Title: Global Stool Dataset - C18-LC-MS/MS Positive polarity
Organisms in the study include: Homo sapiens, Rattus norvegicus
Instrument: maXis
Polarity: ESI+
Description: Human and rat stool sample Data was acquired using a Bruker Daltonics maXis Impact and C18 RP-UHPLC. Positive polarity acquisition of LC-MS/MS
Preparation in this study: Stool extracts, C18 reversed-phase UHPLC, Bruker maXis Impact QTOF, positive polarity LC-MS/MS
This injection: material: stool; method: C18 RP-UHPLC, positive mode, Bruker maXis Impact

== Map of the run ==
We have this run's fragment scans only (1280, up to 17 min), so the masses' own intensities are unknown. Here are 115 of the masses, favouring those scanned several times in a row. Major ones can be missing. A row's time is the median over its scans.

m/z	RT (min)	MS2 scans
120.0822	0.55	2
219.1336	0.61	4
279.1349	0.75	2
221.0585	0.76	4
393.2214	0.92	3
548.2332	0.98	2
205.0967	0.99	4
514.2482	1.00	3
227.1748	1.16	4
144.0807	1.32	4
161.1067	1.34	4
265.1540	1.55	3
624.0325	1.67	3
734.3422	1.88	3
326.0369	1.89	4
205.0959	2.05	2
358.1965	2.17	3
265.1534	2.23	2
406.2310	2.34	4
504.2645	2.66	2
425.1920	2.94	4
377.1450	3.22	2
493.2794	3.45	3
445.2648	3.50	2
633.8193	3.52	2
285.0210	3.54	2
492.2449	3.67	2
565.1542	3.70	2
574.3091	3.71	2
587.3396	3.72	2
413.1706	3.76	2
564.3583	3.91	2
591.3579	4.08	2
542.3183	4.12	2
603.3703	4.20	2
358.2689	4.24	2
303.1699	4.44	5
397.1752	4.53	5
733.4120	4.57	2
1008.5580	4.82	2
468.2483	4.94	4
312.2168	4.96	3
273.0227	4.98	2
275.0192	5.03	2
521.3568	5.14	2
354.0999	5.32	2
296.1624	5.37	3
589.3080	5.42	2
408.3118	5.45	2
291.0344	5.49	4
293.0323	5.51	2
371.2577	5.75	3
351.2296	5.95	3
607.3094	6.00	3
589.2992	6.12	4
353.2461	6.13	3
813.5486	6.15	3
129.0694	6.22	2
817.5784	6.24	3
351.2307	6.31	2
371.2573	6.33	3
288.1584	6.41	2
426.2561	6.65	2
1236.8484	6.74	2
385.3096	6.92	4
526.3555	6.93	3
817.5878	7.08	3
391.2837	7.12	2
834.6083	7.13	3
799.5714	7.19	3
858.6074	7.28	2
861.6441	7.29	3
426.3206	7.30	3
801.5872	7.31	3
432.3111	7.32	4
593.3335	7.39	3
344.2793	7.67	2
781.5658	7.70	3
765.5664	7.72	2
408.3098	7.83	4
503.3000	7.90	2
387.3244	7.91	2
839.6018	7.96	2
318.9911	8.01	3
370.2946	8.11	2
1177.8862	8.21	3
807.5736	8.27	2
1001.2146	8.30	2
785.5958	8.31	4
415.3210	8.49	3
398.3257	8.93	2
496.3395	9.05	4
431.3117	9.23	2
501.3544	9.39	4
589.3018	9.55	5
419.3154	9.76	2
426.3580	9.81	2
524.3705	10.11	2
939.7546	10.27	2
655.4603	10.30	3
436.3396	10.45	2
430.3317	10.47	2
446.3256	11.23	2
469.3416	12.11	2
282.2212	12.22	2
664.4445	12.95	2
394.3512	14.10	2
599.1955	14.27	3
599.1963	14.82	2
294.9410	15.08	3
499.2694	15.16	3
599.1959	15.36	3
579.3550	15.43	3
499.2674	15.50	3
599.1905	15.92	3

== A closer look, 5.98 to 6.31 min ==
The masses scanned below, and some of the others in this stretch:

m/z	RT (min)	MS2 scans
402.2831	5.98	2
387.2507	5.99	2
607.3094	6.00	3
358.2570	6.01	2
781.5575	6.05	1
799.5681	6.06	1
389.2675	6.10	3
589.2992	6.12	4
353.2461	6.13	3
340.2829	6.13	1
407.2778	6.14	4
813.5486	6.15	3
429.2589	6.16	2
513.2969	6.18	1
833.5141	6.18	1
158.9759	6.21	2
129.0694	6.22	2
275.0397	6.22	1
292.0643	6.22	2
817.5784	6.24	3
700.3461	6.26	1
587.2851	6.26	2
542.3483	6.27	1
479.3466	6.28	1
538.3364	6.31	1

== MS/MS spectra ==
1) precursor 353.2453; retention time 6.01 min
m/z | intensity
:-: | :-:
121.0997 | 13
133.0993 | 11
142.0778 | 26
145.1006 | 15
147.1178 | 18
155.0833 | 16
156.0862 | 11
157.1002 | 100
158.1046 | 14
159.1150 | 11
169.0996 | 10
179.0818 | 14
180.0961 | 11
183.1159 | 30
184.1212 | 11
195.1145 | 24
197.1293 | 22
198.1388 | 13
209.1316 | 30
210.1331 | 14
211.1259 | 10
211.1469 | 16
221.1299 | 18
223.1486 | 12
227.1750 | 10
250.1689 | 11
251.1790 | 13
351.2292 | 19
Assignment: Best ion formula, uncertain: C24H33O2+. The call may need more than this one scan.
Annotated peaks: 142.0778 C11H10+•; 145.1006 C11H13+; 157.1002 C12H13+; 183.1159 C14H15+; 198.1388 C15H18+•; 209.1316 C16H17+; 211.1469 C16H19+; 223.1486 C17H19+; 251.1790 C19H23+

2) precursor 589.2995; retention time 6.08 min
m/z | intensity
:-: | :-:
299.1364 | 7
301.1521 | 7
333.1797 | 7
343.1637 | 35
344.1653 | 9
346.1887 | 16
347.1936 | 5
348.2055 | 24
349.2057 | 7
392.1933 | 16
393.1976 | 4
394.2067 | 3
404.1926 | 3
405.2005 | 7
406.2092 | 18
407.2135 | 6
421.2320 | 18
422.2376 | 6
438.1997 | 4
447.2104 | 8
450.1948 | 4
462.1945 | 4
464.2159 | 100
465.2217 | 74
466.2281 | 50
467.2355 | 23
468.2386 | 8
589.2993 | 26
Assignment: Ion C33H41N4O6+, likely [M+H]+ of C33H40N4O6; structure open.
Ranked candidates for C33H40N4O6 [M+H]+: CC=C1C(=CC2=NC(=Cc3[nH]c(CC4NC(=O)C(CC)=C4C)c(C)c3CCC(=O)O)C(CCC(=O)O)=C2C)NC(=O)C1C (in silico): 0.13; none of these: 0.87
Annotated peaks: 299.1364 C17H19N2O3+; 301.1521 C17H21N2O3+; 333.1797 C18H25N2O4+; 343.1637 C19H23N2O4+; 346.1887 C22H24N3O+; 348.2055 C22H26N3O+; 349.2057 C14H29N4O6+; 405.2005 C21H29N2O6+; 421.2320 C22H33N2O6+; 438.1997 C24H28N3O5+; 464.2159 C26H30N3O5+; 465.2217 C26H31N3O5+•; 589.2993 precursor

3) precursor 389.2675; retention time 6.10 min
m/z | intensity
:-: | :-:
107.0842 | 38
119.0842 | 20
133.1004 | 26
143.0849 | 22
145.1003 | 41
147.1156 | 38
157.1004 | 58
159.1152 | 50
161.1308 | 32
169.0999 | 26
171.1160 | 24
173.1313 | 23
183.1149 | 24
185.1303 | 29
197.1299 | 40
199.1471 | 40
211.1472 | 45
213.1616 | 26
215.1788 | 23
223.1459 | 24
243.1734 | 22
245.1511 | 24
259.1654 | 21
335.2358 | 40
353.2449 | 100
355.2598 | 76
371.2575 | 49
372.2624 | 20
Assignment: The ion is C24H37O4+. Likely class: Steroids and steroid derivatives.
Annotated peaks: 107.0842 C8H11+; 119.0842 C9H11+; 133.1004 C10H13+; 143.0849 C11H11+; 145.1003 C11H13+; 147.1156 C11H15+; 157.1004 C12H13+; 169.0999 C13H13+; 171.1160 C13H15+; 173.1313 C13H17+; 199.1471 C15H19+; 211.1472 C16H19+; 215.1788 C16H23+; 243.1734 C17H23O+; 335.2358 C24H31O+; 353.2449 C24H33O2+; 371.2575 C24H35O3+

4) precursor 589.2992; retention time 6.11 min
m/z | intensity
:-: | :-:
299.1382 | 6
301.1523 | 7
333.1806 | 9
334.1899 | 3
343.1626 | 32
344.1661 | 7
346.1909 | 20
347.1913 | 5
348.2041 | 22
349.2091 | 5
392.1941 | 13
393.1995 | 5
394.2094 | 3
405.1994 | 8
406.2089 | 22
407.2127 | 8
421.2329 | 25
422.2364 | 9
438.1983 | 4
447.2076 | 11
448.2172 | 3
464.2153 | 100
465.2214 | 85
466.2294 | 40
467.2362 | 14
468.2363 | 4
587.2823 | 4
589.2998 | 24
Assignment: Ion C33H41N4O6+, likely [M+H]+ of C33H40N4O6; structure open.
Ranked candidates for C33H40N4O6 [M+H]+: CC=C1C(=CC2=NC(=Cc3[nH]c(CC4NC(=O)C(CC)=C4C)c(C)c3CCC(=O)O)C(CCC(=O)O)=C2C)NC(=O)C1C (in silico): 0.13; none of these: 0.87
Annotated peaks: 299.1382 C17H19N2O3+; 301.1523 C17H21N2O3+; 333.1806 C18H25N2O4+; 343.1626 C19H23N2O4+; 346.1909 C22H24N3O+; 347.1913 C14H27N4O6+; 392.1941 C23H26N3O3+; 405.1994 C21H29N2O6+; 421.2329 C22H33N2O6+; 447.2076 C30H27N2O2+; 464.2153 C26H30N3O5+; 466.2294 C26H32N3O5+; 589.2998 precursor

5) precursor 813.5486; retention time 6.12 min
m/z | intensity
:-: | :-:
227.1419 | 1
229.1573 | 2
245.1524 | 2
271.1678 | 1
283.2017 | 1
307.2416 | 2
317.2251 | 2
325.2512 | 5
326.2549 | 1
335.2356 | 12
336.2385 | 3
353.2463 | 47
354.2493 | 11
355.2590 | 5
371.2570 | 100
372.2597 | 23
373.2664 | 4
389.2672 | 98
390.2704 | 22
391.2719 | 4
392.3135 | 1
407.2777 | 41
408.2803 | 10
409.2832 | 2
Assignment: The ion is C48H77O10+. Likely class: Steroids and steroid derivatives.
Annotated peaks: 325.2512 C23H33O+; 335.2356 C24H31O+; 353.2463 C24H33O2+; 371.2570 C24H35O3+; 389.2672 C24H37O4+; 407.2777 C24H39O5+

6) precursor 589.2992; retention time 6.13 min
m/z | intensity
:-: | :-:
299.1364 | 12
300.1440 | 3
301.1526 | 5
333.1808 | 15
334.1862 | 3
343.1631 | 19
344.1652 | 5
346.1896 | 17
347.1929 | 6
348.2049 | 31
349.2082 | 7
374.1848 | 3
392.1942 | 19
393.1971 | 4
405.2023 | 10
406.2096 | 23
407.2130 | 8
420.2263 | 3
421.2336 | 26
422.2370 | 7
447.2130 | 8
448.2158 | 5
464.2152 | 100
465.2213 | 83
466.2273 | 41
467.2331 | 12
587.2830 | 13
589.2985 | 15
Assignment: Ion C33H41N4O6+, likely [M+H]+ of C33H40N4O6; structure open.
Ranked candidates for C33H40N4O6 [M+H]+: CC=C1C(=CC2=NC(=Cc3[nH]c(CC4NC(=O)C(CC)=C4C)c(C)c3CCC(=O)O)C(CCC(=O)O)=C2C)NC(=O)C1C (in silico): 0.13; none of these: 0.87
Annotated peaks: 299.1364 C17H19N2O3+; 301.1526 C17H21N2O3+; 333.1808 C18H25N2O4+; 343.1631 C19H23N2O4+; 346.1896 C22H24N3O+; 348.2049 C22H26N3O+; 392.1942 C23H26N3O3+; 406.2096 C24H28N3O3+; 447.2130 C28H31O5+; 464.2152 C26H30N3O5+; 589.2985 precursor

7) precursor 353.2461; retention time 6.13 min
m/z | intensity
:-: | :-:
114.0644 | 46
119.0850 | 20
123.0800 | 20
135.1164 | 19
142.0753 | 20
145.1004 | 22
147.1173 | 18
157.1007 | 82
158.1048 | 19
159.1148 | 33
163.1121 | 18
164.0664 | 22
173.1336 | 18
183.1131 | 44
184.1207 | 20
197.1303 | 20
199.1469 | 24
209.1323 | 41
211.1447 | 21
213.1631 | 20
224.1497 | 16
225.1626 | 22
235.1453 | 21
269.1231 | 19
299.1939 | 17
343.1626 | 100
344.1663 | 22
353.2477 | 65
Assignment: Best ion formula, uncertain: C24H33O2+. This ion alone may not settle the call. Much of the strong signal is not assigned to this ion.

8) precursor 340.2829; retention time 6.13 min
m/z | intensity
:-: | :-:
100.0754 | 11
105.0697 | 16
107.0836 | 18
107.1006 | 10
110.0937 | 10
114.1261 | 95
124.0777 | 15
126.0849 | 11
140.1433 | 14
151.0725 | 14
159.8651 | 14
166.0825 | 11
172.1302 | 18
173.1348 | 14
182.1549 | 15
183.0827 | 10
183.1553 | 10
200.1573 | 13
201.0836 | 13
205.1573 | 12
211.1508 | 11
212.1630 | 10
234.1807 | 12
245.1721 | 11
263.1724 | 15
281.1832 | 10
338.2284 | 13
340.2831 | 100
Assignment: Best ion formula, uncertain: C20H38NO3+. Much of the strong signal is not assigned to this ion.

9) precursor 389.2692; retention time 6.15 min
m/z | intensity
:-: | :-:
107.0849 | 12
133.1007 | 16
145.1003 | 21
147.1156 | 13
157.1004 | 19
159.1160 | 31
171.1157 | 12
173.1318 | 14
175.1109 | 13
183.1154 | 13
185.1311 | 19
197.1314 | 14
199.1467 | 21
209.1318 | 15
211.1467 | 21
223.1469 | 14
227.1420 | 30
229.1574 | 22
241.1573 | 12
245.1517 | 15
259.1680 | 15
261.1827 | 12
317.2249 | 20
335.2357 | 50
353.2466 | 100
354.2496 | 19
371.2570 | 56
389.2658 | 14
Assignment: The ion is C24H37O4+.
Annotated peaks: 107.0849 C8H11+; 133.1007 C10H13+; 145.1003 C11H13+; 147.1156 C11H15+; 157.1004 C12H13+; 159.1160 C12H15+; 171.1157 C13H15+; 173.1318 C13H17+; 175.1109 C12H15O+; 183.1154 C14H15+; 185.1311 C14H17+; 197.1314 C15H17+; 199.1467 C15H19+; 209.1318 C16H17+; 211.1467 C16H19+; 227.1420 C16H19O+; 229.1574 C16H21O+; 241.1573 C17H21O+; 245.1517 C16H21O2+; 259.1680 C17H23O2+; 261.1827 C17H25O2+; 317.2249 C24H29+; 335.2357 C24H31O+; 353.2466 C24H33O2+; 371.2570 C24H35O3+; 389.2658 precursor

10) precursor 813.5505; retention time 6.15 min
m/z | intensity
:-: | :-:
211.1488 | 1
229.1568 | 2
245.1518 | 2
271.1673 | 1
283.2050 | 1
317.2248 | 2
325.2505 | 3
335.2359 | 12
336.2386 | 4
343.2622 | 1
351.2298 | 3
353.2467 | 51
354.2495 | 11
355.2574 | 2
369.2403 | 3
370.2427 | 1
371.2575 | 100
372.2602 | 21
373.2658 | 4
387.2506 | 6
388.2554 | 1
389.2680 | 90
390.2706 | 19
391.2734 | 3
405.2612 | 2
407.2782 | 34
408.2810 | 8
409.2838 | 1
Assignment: The ion is C48H77O10+.
Annotated peaks: 335.2359 C24H31O+; 353.2467 C24H33O2+; 371.2575 C24H35O3+; 387.2506 C24H35O4+; 389.2680 C24H37O4+; 407.2782 C24H39O5+

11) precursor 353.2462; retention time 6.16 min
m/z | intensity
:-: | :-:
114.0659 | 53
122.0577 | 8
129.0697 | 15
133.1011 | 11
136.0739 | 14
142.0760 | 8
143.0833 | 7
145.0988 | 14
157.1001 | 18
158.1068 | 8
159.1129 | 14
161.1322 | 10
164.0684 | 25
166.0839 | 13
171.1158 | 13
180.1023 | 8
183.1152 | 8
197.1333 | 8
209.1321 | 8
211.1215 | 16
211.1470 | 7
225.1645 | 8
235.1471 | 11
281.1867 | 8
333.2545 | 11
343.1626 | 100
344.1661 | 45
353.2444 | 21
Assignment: The ion is C24H33O2+. This ion alone may not settle the call. Much of the strong signal is not assigned to this ion.

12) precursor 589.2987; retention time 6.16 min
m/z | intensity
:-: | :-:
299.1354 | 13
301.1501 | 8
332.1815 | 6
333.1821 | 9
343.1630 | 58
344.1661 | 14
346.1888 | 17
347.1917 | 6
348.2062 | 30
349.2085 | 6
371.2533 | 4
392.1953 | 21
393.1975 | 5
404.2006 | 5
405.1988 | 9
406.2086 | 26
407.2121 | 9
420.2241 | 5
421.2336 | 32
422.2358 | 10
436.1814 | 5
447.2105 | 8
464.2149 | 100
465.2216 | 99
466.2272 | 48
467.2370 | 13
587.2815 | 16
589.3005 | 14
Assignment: Ion C33H41N4O6+, likely [M+H]+ of C33H40N4O6; structure open.
Ranked candidates for C33H40N4O6 [M+H]+: CC=C1C(=CC2=NC(=Cc3[nH]c(CC4NC(=O)C(CC)=C4C)c(C)c3CCC(=O)O)C(CCC(=O)O)=C2C)NC(=O)C1C (in silico): 0.13; none of these: 0.87
Annotated peaks: 301.1501 C12H21N4O5+; 332.1815 C14H26N3O6+; 343.1630 C19H23N2O4+; 346.1888 C22H24N3O+; 348.2062 C22H26N3O+; 392.1953 C23H26N3O3+; 405.1988 C21H29N2O6+; 406.2086 C21H30N2O6+•; 464.2149 C26H30N3O5+; 465.2216 C26H31N3O5+•; 589.3005 precursor

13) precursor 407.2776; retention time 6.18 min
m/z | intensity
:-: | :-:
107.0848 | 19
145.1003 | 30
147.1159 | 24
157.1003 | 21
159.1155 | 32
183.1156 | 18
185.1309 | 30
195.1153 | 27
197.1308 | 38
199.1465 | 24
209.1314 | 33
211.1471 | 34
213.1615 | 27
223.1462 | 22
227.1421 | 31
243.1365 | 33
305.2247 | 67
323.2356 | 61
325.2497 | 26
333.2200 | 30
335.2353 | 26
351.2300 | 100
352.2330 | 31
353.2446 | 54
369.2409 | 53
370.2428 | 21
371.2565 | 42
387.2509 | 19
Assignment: The ion is C24H39O5+.
Annotated peaks: 107.0848 C8H11+; 145.1003 C11H13+; 147.1159 C11H15+; 157.1003 C12H13+; 159.1155 C12H15+; 183.1156 C14H15+; 185.1309 C14H17+; 195.1153 C15H15+; 197.1308 C15H17+; 199.1465 C15H19+; 209.1314 C16H17+; 211.1471 C16H19+; 223.1462 C17H19+; 305.2247 C23H29+; 323.2356 C23H31O+; 325.2497 C23H33O+; 335.2353 C24H31O+; 353.2446 C24H33O2+; 371.2565 C24H35O3+

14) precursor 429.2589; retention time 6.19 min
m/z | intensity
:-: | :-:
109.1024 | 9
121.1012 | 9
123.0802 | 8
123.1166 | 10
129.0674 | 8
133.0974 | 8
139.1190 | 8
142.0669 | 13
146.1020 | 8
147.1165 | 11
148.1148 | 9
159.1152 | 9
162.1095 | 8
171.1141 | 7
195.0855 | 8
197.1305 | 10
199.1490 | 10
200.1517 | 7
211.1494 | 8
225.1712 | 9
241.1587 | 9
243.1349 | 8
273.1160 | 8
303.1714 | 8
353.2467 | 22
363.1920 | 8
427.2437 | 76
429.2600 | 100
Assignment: The ion is C24H38NaO5+. This ion alone may not settle the call.

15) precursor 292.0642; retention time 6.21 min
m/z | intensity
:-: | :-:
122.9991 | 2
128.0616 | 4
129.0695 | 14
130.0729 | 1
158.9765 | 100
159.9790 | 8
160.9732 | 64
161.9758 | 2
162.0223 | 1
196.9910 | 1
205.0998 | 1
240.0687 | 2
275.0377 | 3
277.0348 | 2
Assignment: The ion is C16H16Cl2N+.
Annotated peaks: 129.0695 C10H9+; 158.9765 C7H5Cl2+

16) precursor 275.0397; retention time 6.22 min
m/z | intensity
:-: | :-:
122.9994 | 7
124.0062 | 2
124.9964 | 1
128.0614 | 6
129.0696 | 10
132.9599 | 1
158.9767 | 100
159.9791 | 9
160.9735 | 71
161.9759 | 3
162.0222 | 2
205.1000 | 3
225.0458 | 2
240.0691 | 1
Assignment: Best ion formula, uncertain: C16H13Cl2+.
Annotated peaks: 122.9994 C7H4Cl+; 129.0696 C10H9+; 158.9767 C7H5Cl2+

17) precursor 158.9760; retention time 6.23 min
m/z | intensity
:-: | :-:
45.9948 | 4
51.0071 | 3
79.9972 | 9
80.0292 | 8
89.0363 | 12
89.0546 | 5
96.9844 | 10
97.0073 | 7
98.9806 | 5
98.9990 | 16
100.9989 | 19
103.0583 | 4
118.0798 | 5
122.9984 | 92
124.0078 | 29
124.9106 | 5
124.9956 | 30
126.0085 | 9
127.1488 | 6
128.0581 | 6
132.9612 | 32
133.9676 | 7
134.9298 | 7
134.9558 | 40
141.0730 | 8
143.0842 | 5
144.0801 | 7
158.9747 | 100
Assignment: Precursor loses HCl to 122.9984.

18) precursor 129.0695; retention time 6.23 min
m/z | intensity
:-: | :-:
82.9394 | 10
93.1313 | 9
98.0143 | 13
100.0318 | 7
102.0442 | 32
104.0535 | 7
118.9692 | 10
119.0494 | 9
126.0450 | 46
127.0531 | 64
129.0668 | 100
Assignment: Best ion formula, uncertain: C10H9+. The call may need more than this one scan.

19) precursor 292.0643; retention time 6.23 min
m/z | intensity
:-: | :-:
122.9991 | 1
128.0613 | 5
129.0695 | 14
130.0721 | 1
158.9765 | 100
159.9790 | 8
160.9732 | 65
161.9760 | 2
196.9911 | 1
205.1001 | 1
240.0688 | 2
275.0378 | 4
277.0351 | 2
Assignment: The ion is C16H16Cl2N+.
Annotated peaks: 129.0695 C10H9+; 158.9765 C7H5Cl2+

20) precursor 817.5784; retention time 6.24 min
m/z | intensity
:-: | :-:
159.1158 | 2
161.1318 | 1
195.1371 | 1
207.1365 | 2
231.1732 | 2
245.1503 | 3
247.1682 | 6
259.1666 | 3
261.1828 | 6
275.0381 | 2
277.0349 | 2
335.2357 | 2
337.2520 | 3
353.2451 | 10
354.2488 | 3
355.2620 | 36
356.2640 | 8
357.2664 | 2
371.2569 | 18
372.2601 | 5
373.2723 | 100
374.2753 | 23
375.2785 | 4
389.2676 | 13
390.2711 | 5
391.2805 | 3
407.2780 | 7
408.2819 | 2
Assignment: The ion is C48H81O10+.
Annotated peaks: 247.1682 C16H23O2+; 261.1828 C17H25O2+; 353.2451 C24H33O2+; 355.2620 C24H35O2+; 371.2569 C24H35O3+; 373.2723 C24H37O3+; 389.2676 C24H37O4+; 407.2780 C24H39O5+

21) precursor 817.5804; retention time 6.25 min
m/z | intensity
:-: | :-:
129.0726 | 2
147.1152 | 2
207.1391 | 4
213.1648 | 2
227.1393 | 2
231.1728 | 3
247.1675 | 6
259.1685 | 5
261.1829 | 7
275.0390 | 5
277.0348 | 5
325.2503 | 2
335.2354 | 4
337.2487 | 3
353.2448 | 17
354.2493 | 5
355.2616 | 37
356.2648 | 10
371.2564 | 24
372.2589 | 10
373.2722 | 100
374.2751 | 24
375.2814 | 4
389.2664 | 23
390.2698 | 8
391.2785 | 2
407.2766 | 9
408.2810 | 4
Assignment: The ion is C48H81O10+.
Annotated peaks: 247.1675 C16H23O2+; 259.1685 C17H23O2+; 261.1829 C17H25O2+; 275.0390 C10H11O9+; 277.0348 C13H9O7+; 335.2354 C24H31O+; 353.2448 C24H33O2+; 355.2616 C24H35O2+; 371.2564 C24H35O3+; 373.2722 C24H37O3+; 389.2664 C24H37O4+; 407.2766 C24H39O5+

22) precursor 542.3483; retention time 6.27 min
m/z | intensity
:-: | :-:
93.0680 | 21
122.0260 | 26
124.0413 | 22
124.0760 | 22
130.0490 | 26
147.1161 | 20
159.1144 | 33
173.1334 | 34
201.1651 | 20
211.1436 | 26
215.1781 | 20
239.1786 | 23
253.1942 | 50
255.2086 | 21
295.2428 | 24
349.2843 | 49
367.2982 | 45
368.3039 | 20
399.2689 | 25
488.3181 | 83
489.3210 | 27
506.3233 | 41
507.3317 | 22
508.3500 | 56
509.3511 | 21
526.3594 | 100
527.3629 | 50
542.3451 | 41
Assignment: Best ion formula, uncertain: C29H52NO6S+. This scan alone may not settle the call.

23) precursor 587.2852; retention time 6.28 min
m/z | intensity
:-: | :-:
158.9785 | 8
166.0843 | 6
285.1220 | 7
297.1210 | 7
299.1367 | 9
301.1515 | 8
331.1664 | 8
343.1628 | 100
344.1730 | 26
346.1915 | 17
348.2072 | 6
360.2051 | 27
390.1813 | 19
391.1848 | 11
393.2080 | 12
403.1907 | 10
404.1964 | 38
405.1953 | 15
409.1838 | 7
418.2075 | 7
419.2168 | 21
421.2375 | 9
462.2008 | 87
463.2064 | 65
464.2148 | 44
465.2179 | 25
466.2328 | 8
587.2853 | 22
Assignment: Ion C33H39N4O6+, likely [M+H]+ of C33H38N4O6; structure open.
Annotated peaks: 285.1220 C16H17N2O3+; 297.1210 C17H17N2O3+; 299.1367 C17H19N2O3+; 343.1628 C19H23N2O4+; 344.1730 C22H22N3O+; 346.1915 C22H24N3O+; 348.2072 C22H26N3O+; 360.2051 C23H26N3O+; 390.1813 C23H24N3O3+; 391.1848 C20H27N2O6+; 403.1907 C26H27O4+; 404.1964 C24H26N3O3+; 405.1953 C28H25N2O+; 409.1838 C22H25N4O4+; 419.2168 C22H31N2O6+; 462.2008 C26H28N3O5+; 463.2064 C26H29N3O5+•; 464.2148 C26H30N3O5+; 465.2179 C30H29N2O3+; 466.2328 C26H32N3O5+; 587.2853 precursor

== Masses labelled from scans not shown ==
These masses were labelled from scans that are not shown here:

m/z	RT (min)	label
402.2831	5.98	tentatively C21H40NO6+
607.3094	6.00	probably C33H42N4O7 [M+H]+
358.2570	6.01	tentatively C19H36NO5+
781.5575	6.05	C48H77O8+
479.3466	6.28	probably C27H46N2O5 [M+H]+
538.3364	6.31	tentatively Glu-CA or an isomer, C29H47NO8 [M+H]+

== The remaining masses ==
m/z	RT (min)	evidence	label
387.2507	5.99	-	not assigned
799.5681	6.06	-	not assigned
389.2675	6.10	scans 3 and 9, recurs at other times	C24H37O4+ (perhaps background, or a peak's tail)
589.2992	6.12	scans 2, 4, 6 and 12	probably C33H40N4O6 [M+H]+
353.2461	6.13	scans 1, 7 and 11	tentatively C24H33O2+
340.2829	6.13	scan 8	tentatively C20H38NO3+ (the spectrum may be mixed)
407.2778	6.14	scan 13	C24H39O5+
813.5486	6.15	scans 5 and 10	C48H77O10+
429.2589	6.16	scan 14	probably C24H38NaO5+
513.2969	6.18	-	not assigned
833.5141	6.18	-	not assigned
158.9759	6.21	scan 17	not assigned
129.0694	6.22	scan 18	tentatively C10H9+
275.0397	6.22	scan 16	tentatively C16H13Cl2+
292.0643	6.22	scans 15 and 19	C16H16Cl2N+
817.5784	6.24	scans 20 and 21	C48H81O10+
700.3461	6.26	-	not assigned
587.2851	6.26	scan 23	probably C33H38N4O6 [M+H]+
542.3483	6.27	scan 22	tentatively C29H52NO6S+